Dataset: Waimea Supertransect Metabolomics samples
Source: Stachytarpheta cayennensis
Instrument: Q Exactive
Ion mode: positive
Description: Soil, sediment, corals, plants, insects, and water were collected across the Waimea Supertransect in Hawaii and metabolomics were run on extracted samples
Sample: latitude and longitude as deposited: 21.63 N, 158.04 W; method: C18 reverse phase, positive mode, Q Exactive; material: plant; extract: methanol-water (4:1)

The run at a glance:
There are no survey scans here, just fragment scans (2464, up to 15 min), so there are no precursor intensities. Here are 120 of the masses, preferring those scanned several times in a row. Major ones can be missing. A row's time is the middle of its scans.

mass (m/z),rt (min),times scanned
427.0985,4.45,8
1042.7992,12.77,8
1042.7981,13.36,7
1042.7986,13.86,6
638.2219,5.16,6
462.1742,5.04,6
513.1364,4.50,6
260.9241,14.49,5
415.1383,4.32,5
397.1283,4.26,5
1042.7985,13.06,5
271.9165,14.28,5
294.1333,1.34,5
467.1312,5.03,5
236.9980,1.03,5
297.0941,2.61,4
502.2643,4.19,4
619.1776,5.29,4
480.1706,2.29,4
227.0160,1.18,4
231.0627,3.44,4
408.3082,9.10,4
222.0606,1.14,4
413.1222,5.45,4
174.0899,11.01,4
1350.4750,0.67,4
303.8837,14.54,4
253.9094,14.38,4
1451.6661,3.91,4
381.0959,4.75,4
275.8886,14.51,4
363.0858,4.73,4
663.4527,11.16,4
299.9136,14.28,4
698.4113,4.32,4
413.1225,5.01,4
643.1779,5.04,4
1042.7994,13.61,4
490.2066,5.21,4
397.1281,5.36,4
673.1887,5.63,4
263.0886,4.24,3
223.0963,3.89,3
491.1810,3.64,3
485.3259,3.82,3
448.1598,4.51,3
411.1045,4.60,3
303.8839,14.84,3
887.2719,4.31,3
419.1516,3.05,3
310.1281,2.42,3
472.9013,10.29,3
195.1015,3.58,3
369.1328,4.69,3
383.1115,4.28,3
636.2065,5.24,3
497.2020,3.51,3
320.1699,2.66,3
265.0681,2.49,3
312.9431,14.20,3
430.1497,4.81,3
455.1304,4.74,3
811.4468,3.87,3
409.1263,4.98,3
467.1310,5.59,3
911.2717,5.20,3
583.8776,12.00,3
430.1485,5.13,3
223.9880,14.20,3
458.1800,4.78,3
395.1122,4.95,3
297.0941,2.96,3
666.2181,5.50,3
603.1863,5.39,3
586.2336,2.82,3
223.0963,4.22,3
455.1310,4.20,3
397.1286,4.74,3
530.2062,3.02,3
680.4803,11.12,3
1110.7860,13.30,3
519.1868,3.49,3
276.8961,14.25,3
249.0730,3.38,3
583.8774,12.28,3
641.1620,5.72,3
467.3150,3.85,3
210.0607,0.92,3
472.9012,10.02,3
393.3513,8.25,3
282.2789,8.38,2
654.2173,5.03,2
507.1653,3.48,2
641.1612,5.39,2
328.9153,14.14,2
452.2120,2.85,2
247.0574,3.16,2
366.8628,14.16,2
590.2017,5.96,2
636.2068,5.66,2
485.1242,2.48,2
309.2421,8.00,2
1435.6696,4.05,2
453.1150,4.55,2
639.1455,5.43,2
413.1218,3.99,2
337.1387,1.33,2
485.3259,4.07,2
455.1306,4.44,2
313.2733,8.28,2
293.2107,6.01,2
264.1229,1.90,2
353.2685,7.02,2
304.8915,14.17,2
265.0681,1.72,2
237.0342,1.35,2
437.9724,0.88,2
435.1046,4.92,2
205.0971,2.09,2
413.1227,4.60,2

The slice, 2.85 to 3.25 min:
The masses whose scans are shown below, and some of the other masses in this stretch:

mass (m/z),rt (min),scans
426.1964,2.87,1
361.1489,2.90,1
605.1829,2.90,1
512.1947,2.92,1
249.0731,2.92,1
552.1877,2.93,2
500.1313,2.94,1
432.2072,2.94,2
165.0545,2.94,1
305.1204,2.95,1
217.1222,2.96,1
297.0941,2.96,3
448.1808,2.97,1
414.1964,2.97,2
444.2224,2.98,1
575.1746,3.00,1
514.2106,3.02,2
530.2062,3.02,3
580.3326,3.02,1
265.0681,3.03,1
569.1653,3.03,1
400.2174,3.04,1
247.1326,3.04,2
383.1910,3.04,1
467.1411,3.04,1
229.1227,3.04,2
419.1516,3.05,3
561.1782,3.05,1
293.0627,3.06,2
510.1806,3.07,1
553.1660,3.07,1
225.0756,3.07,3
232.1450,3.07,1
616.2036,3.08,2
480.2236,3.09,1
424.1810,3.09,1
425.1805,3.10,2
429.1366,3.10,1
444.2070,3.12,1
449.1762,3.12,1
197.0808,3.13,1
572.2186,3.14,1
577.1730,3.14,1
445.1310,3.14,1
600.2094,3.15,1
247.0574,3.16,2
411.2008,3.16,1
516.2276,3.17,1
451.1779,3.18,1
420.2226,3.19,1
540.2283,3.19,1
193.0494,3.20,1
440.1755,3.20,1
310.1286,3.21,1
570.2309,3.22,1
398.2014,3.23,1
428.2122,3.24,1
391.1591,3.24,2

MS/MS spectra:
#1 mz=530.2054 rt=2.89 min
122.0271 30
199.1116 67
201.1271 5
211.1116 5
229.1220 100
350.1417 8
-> Ion C24H36NO10S+, likely [M+H]+ of C24H35NO10S; structure open.
Peak assignments: m/z 122.0271 C3H8NO2S+ | m/z 199.1116 C14H15O+ | m/z 201.1271 C14H17O+ | m/z 211.1116 C15H15O+ | m/z 229.1220 C15H17O2+ | m/z 350.1417 C18H24NO4S+

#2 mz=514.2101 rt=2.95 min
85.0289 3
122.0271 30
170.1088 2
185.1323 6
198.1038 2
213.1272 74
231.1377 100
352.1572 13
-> Ion C24H36NO9S+, likely [M+H]+ of C24H35NO9S; structure open.
Peak assignments: m/z 122.0271 C3H8NO2S+ | m/z 185.1323 C14H17+ | m/z 213.1272 C15H17O+ | m/z 231.1377 C15H19O2+ | m/z 352.1572 C18H26NO4S+

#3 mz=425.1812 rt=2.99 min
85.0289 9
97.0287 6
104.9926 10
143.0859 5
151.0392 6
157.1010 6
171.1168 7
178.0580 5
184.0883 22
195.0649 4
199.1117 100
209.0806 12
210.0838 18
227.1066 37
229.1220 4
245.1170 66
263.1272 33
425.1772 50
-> By mass alone: 171.1168 C13H15+, 157.1010 C12H13+, 97.0287 C5H5O2+, 85.0289 C4H5O2+.

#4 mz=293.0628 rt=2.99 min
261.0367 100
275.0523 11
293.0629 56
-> Ion C12H14NaO7+, likely [M+Na]+ of C12H14O7; structure open.
Peak assignments: m/z 261.0367 C11H10NaO6+ (CH4O lost) | m/z 275.0523 C12H12NaO6+ (H2O lost) | m/z 293.0629 C12H14NaO7+ (precursor)

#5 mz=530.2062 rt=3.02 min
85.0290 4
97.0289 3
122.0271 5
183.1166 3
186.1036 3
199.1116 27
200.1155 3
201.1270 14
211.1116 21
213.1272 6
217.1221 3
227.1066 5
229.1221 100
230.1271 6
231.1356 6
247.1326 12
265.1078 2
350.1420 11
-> Ion C24H36NO10S+, likely [M+H]+ of C24H35NO10S; structure open.
Peak assignments: m/z 85.0290 C4H5O2+ | m/z 122.0271 C3H8NO2S+ | m/z 199.1116 C14H15O+ | m/z 201.1270 C14H17O+ | m/z 211.1116 C15H15O+ | m/z 213.1272 C15H17O+ | m/z 227.1066 C15H15O2+ | m/z 229.1221 C15H17O2+ | m/z 247.1326 C15H19O3+ | m/z 350.1420 C18H24NO4S+

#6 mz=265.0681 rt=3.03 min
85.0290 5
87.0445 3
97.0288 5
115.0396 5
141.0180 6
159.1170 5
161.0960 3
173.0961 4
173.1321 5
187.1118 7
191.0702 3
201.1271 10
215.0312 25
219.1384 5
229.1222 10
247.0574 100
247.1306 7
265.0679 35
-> Ion C11H14NaO6+, likely [M+Na]+ of C11H14O6; structure open. A better scan would help confirm this.
Possible structures for C11H14O6 [M+Na]+ (probability): 0.08 COC(=O)C1=COC(O)C2C(C)=CC(O)C12O | 0.04 COC(=O)C1=COC(O)C2C(CO)=CCC12O (in silico) | 0.88 none of these
Peak assignments: m/z 85.0290 C4H5O2+ | m/z 97.0288 C5H5O2+ | m/z 115.0396 C5H7O3+ | m/z 141.0180 C6H5O4+ | m/z 247.0574 C11H12NaO5+ (H2O lost) | m/z 265.0679 C11H14NaO6+ (precursor)

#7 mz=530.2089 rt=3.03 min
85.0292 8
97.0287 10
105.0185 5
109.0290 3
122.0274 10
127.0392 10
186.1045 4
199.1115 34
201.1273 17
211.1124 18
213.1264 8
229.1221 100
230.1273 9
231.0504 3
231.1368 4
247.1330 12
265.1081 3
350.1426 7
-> By mass alone: 127.0392 C6H7O3+, 97.0287 C5H5O2+.

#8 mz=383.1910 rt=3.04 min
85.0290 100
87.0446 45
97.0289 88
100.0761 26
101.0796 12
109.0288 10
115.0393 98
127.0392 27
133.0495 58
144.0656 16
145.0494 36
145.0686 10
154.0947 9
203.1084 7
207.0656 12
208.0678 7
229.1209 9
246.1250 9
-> Ion C16H31O10+, likely [M+H]+ of C16H30O10; structure open.
Peak assignments: m/z 85.0290 C4H5O2+ | m/z 87.0446 C4H7O2+ | m/z 97.0289 C5H5O2+ | m/z 109.0288 C6H5O2+ | m/z 115.0393 C5H7O3+ | m/z 127.0392 C6H7O3+ | m/z 133.0495 C5H9O4+ | m/z 145.0494 C6H9O4+ | m/z 207.0656 C11H11O4+

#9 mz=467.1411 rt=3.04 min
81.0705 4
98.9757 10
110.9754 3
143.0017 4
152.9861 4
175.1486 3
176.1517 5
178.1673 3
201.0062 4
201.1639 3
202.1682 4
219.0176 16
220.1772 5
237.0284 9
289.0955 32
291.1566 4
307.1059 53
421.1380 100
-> Reads as metal adduct ion.

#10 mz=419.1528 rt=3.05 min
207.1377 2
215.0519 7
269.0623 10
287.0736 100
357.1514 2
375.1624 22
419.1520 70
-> Ion C16H28NaO11+, likely [M+Na]+ of C16H28O11; structure open.
Peak assignments: m/z 287.0736 C10H16NaO8+ | m/z 375.1624 C15H28NaO9+ (CO2 lost) | m/z 419.1520 C16H28NaO11+ (precursor)

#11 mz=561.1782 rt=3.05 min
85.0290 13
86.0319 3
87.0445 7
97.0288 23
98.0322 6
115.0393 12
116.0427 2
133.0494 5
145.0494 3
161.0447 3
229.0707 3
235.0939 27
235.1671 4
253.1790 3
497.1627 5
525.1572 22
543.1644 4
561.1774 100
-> Tentative composition C22H34NaO15+. Another ion of the same compound would help confirm this.
Peak assignments: m/z 85.0290 C4H5O2+ | m/z 87.0445 C4H7O2+ | m/z 97.0288 C5H5O2+ | m/z 115.0393 C5H7O3+ | m/z 133.0494 C5H9O4+ | m/z 145.0494 C6H9O4+ | m/z 161.0447 C6H9O5+ | m/z 229.0707 C10H13O6+ | m/z 235.0939 C11H16NaO4+ | m/z 235.1671 C13H24NaO2+ | m/z 497.1627 C21H30NaO12+ (CH2O2 + H2O lost) | m/z 561.1774 C22H34NaO15+ (precursor)

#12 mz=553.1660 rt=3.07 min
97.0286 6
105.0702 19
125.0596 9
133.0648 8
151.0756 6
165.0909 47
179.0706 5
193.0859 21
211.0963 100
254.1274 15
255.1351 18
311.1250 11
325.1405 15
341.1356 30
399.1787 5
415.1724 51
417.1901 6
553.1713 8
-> By mass alone: 151.0756 C9H11O2+, 125.0596 C7H9O2+, 105.0702 C8H9+, 97.0286 C5H5O2+.

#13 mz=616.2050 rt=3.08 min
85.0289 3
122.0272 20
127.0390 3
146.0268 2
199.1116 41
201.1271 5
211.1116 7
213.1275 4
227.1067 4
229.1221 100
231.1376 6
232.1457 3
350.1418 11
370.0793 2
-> Ion C27H38NO13S+, likely [M+H]+ of C27H37NO13S; structure open.
Peak assignments: m/z 122.0272 C3H8NO2S+ | m/z 199.1116 C14H15O+ | m/z 201.1271 C14H17O+ | m/z 211.1116 C15H15O+ | m/z 227.1067 C15H15O2+ | m/z 229.1221 C15H17O2+ | m/z 231.1376 C15H19O2+ | m/z 350.1418 C18H24NO4S+

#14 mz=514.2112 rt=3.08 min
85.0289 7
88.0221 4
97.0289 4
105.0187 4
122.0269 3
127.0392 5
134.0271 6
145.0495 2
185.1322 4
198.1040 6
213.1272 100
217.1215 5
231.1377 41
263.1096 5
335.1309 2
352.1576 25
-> Ion C24H36NO9S+, likely [M+H]+ of C24H35NO9S; structure open. A better scan would help confirm this.
Peak assignments: m/z 85.0289 C4H5O2+ | m/z 105.0187 C3H5O4+ | m/z 127.0392 C6H7O3+ | m/z 134.0271 C4H8NO2S+ | m/z 213.1272 C15H17O+ | m/z 231.1377 C15H19O2+ | m/z 263.1096 C15H19O2S+ | m/z 352.1576 C18H26NO4S+

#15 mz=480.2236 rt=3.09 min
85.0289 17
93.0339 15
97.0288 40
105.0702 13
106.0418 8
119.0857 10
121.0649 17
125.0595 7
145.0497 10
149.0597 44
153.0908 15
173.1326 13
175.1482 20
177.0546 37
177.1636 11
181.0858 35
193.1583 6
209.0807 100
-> Tentative composition C24H34NO9+.
Peak assignments: m/z 85.0289 C4H5O2+ | m/z 93.0339 C6H5O+ | m/z 97.0288 C5H5O2+ | m/z 105.0702 C8H9+ | m/z 119.0857 C9H11+ | m/z 121.0649 C8H9O+ | m/z 125.0595 C7H9O2+ | m/z 145.0497 C6H9O4+ | m/z 149.0597 C9H9O2+ | m/z 153.0908 C9H13O2+ | m/z 173.1326 C13H17+ | m/z 175.1482 C13H19+ | m/z 177.0546 C10H9O3+ | m/z 177.1636 C13H21+ | m/z 181.0858 C10H13O3+ | m/z 193.1583 C13H21O+ | m/z 209.0807 C11H13O4+

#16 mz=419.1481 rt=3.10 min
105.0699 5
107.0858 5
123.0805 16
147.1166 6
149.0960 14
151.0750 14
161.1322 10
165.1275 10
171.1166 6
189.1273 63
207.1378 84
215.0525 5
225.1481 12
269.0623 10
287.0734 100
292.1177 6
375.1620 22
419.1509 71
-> By mass alone: 171.1166 C13H15+, 165.1275 C11H17O+, 149.0960 C10H13O+, 147.1166 C11H15+, 123.0805 C8H11O+, 107.0858 C8H11+.

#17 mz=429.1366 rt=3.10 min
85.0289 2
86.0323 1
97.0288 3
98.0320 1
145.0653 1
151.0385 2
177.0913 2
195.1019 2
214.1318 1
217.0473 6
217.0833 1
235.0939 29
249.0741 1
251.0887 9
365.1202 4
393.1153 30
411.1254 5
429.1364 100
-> Ion C17H26NaO11+, likely [M+Na]+ of C17H26O11; structure open. A better scan would help confirm this.
Peak assignments: m/z 85.0289 C4H5O2+ | m/z 97.0288 C5H5O2+ | m/z 151.0385 C8H7O3+ | m/z 177.0913 C11H13O2+ | m/z 195.1019 C11H15O3+ | m/z 217.0473 C10H10NaO4+ | m/z 217.0833 C11H14NaO3+ | m/z 235.0939 C11H16NaO4+ | m/z 249.0741 C11H14NaO5+ | m/z 251.0887 C11H16NaO5+ | m/z 365.1202 C16H22NaO8+ (CH2O2 + H2O lost) | m/z 429.1364 C17H26NaO11+ (precursor)

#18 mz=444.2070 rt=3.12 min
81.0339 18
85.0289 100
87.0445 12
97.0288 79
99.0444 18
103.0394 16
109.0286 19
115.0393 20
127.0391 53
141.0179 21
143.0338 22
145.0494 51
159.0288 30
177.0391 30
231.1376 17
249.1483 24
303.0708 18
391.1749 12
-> Ion C17H34NO12+, likely [M+NH4]+ of C17H30O12; structure open.
Peak assignments: m/z 81.0339 C5H5O+ | m/z 85.0289 C4H5O2+ | m/z 87.0445 C4H7O2+ | m/z 97.0288 C5H5O2+ | m/z 99.0444 C5H7O2+ | m/z 103.0394 C4H7O3+ | m/z 109.0286 C6H5O2+ | m/z 115.0393 C5H7O3+ | m/z 127.0391 C6H7O3+ | m/z 141.0179 C6H5O4+ | m/z 143.0338 C6H7O4+ | m/z 145.0494 C6H9O4+ | m/z 159.0288 C6H7O5+ | m/z 177.0391 C6H9O6+ | m/z 231.1376 C15H19O2+ | m/z 249.1483 C15H21O3+

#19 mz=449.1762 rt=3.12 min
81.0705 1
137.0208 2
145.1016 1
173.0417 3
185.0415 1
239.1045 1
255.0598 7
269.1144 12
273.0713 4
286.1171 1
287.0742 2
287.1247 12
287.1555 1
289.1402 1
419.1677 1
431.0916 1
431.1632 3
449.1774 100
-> Ion C21H30NaO9+, likely [M+Na]+ of C21H30O9; structure open.

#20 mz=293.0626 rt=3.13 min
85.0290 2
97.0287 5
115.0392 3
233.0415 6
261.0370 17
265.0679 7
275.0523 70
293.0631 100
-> Ion C12H14NaO7+, likely [M+Na]+ of C12H14O7; structure open.
Peak assignments: m/z 97.0287 C5H5O2+ | m/z 115.0392 C5H7O3+ | m/z 233.0415 C10H10NaO5+ (C2H4O2 lost) | m/z 261.0370 C11H10NaO6+ (CH4O lost) | m/z 265.0679 C11H14NaO6+ (CO lost) | m/z 275.0523 C12H12NaO6+ (H2O lost) | m/z 293.0631 C12H14NaO7+ (precursor)

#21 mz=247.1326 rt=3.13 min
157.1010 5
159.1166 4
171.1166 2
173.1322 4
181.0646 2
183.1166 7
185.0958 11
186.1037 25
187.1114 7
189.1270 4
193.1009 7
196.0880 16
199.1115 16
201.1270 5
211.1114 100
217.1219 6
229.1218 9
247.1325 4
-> Ion C15H19O3+, likely [M+H]+ of C15H18O3; structure open.
Possible structures (probability): 0.47 Irofulven, CC1=C(CO)C2=C(C)C3(CC3)C(C)(O)C(=O)C2=C1 as [M+H]+ | 0.07 Cc1cc2c(c(C)c1CCO)C(=O)C(C)(CO)C2O as [M+H-H2O]+ | 0.04 CC1=C(CO)C=C2C(=O)C(C)(O)C3(CC3)C(C)=C21 as [M+H]+ | 0.42 none of these
Peak assignments: m/z 157.1010 C12H13+ (C3H6O3 lost) | m/z 173.1322 C13H17+ (C2H2O3 lost) | m/z 183.1166 C14H15+ (CH2O2 + H2O lost) | m/z 185.0958 C13H13O+ (C2H6O2 lost) | m/z 186.1037 C13H14O+• | m/z 187.1114 C13H15O+ (C2H4O2 lost) | m/z 189.1270 C13H17O+ (C2H2O2 lost) | m/z 193.1009 C15H13+ (3 H2O lost) | m/z 196.0880 C14H12O+• | m/z 199.1115 C14H15O+ (CH4O2 lost) | m/z 201.1270 C14H17O+ (CH2O2 lost) | m/z 211.1114 C15H15O+ (2 H2O lost) | m/z 217.1219 C14H17O2+ (CH2O lost) | m/z 229.1218 C15H17O2+ (H2O lost) | m/z 247.1325 C15H19O3+ (precursor)

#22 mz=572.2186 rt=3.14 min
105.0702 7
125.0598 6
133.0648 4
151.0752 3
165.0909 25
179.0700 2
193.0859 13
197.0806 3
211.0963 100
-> The ion is best explained as C22H38NO16+.
Peak assignments: m/z 105.0702 C8H9+ | m/z 125.0598 C7H9O2+ | m/z 165.0909 C10H13O2+ | m/z 193.0859 C11H13O3+ | m/z 211.0963 C11H15O4+

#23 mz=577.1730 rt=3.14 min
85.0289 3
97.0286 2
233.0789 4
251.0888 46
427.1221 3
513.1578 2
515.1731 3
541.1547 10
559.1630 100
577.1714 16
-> Precursor loses H2O to 559.1630.

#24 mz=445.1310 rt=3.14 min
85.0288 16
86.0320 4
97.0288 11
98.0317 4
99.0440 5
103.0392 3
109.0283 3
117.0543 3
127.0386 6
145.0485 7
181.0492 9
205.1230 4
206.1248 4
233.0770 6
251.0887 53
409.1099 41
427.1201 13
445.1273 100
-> Precursor loses 2 H2O to 409.1099. By mass alone: 109.0283 C6H5O2+, 103.0392 C4H7O3+, 99.0440 C5H7O2+, 97.0288 C5H5O2+, 85.0288 C4H5O2+.

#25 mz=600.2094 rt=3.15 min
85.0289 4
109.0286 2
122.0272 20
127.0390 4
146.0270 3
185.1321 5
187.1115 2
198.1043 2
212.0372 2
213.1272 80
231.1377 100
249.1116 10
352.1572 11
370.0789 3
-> Tentative composition C27H38NO12S+.
Peak assignments: m/z 85.0289 C4H5O2+ | m/z 122.0272 C3H8NO2S+ | m/z 185.1321 C14H17+ | m/z 213.1272 C15H17O+ | m/z 231.1377 C15H19O2+ | m/z 249.1116 C14H17O4+ | m/z 352.1572 C18H26NO4S+

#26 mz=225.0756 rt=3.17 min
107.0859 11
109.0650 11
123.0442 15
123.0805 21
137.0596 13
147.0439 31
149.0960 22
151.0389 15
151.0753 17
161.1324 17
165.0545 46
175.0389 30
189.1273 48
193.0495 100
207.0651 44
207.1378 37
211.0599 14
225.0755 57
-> Ion C11H13O5+, likely [M+H]+ of C11H12O5; structure open.
Peak assignments: m/z 107.0859 C8H11+ | m/z 109.0650 C7H9O+ | m/z 123.0442 C7H7O2+ | m/z 123.0805 C8H11O+ | m/z 137.0596 C8H9O2+ (C3H4O3 lost) | m/z 147.0439 C9H7O2+ (C2H6O3 lost) | m/z 151.0389 C8H7O3+ (C3H6O2 lost) | m/z 151.0753 C9H11O2+ (C2H2O3 lost) | m/z 165.0545 C9H9O3+ (C2H4O2 lost) | m/z 175.0389 C10H7O3+ | m/z 193.0495 C10H9O4+ (CH4O lost) | m/z 207.0651 C11H11O4+ (H2O lost) | m/z 211.0599 C10H11O5+ (CH2 lost) | m/z 225.0755 C11H13O5+ (precursor)

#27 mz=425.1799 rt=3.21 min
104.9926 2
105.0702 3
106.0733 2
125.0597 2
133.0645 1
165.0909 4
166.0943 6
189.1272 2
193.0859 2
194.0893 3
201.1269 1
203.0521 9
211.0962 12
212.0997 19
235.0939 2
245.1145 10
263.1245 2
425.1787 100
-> Ion formula C21H29O9+; adduct and structure open. A better scan would help confirm this.

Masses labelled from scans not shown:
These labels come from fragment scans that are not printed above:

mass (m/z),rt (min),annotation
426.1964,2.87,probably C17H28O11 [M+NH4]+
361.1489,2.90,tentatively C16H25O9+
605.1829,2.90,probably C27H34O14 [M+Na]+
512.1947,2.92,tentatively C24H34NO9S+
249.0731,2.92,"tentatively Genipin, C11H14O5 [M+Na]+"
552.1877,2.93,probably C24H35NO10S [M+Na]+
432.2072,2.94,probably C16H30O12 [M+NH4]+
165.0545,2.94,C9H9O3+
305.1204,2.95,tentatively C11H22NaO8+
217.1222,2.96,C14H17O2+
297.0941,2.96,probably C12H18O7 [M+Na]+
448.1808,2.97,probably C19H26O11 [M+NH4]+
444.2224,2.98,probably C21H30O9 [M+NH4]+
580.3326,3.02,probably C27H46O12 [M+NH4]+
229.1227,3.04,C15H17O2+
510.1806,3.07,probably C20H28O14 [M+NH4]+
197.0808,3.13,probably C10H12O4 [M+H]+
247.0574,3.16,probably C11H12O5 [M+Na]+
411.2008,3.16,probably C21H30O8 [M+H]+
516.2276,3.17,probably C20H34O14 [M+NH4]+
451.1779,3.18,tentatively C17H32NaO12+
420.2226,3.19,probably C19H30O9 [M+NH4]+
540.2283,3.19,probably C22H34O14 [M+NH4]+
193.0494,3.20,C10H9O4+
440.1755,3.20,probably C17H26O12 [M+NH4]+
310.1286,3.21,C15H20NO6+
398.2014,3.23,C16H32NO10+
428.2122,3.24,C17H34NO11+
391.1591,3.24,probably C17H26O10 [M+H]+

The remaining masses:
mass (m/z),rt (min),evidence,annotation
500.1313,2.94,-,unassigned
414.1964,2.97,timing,probably [M+NH4]+ of the molecule that gives 419.1516 (C16H28O11)
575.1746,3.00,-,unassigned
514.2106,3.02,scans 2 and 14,probably C24H35NO9S [M+H]+
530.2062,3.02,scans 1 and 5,probably C24H35NO10S [M+H]+
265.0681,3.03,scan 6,probably C11H14O6 [M+Na]+
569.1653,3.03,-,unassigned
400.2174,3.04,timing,probably [M+NH4]+ of the molecule that gives 383.1910 (C16H30O10)
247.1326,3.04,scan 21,probably C15H18O3 [M+H]+
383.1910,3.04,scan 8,probably C16H30O10 [M+H]+
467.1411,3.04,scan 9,probably a metal adduct ion
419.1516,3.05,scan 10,probably C16H28O11 [M+Na]+
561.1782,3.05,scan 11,tentatively C22H34NaO15+
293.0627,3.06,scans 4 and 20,probably C12H14O7 [M+Na]+
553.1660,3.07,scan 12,unassigned
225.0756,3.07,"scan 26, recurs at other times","probably C11H12O5 [M+H]+ (perhaps background, or a peak's tail)"
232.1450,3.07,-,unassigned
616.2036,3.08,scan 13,probably C27H37NO13S [M+H]+
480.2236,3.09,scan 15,tentatively C24H34NO9+
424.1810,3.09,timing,probably [M+NH4]+ of the molecule that gives 429.1366 (C17H26O11)
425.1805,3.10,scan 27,probably C21H29O9+
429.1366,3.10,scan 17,probably C17H26O11 [M+Na]+
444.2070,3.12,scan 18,probably C17H30O12 [M+NH4]+
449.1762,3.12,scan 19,probably C21H30O9 [M+Na]+
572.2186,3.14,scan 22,C22H38NO16+
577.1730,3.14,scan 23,unassigned
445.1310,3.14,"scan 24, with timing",probably [M+Na]+ of the molecule that gives 440.1755 (C17H26O12)
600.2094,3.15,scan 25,tentatively C27H38NO12S+
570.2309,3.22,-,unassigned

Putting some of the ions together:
- At 3.04 min, 2 masses probably come from one molecule, C16H30O10: 383.1910 [M+H]+ and 400.2174 [M+NH4]+.
- At 3.05 min, 2 masses probably come from one molecule, C16H28O11: 419.1516 [M+Na]+ and 414.1964 [M+NH4]+.
- At 3.10 min, 2 masses probably come from one molecule, C17H26O11: 429.1366 [M+Na]+ and 424.1810 [M+NH4]+.
- At 3.20 min, 2 masses probably come from one molecule, C17H26O12: 440.1755 [M+NH4]+ and 445.1310 [M+Na]+.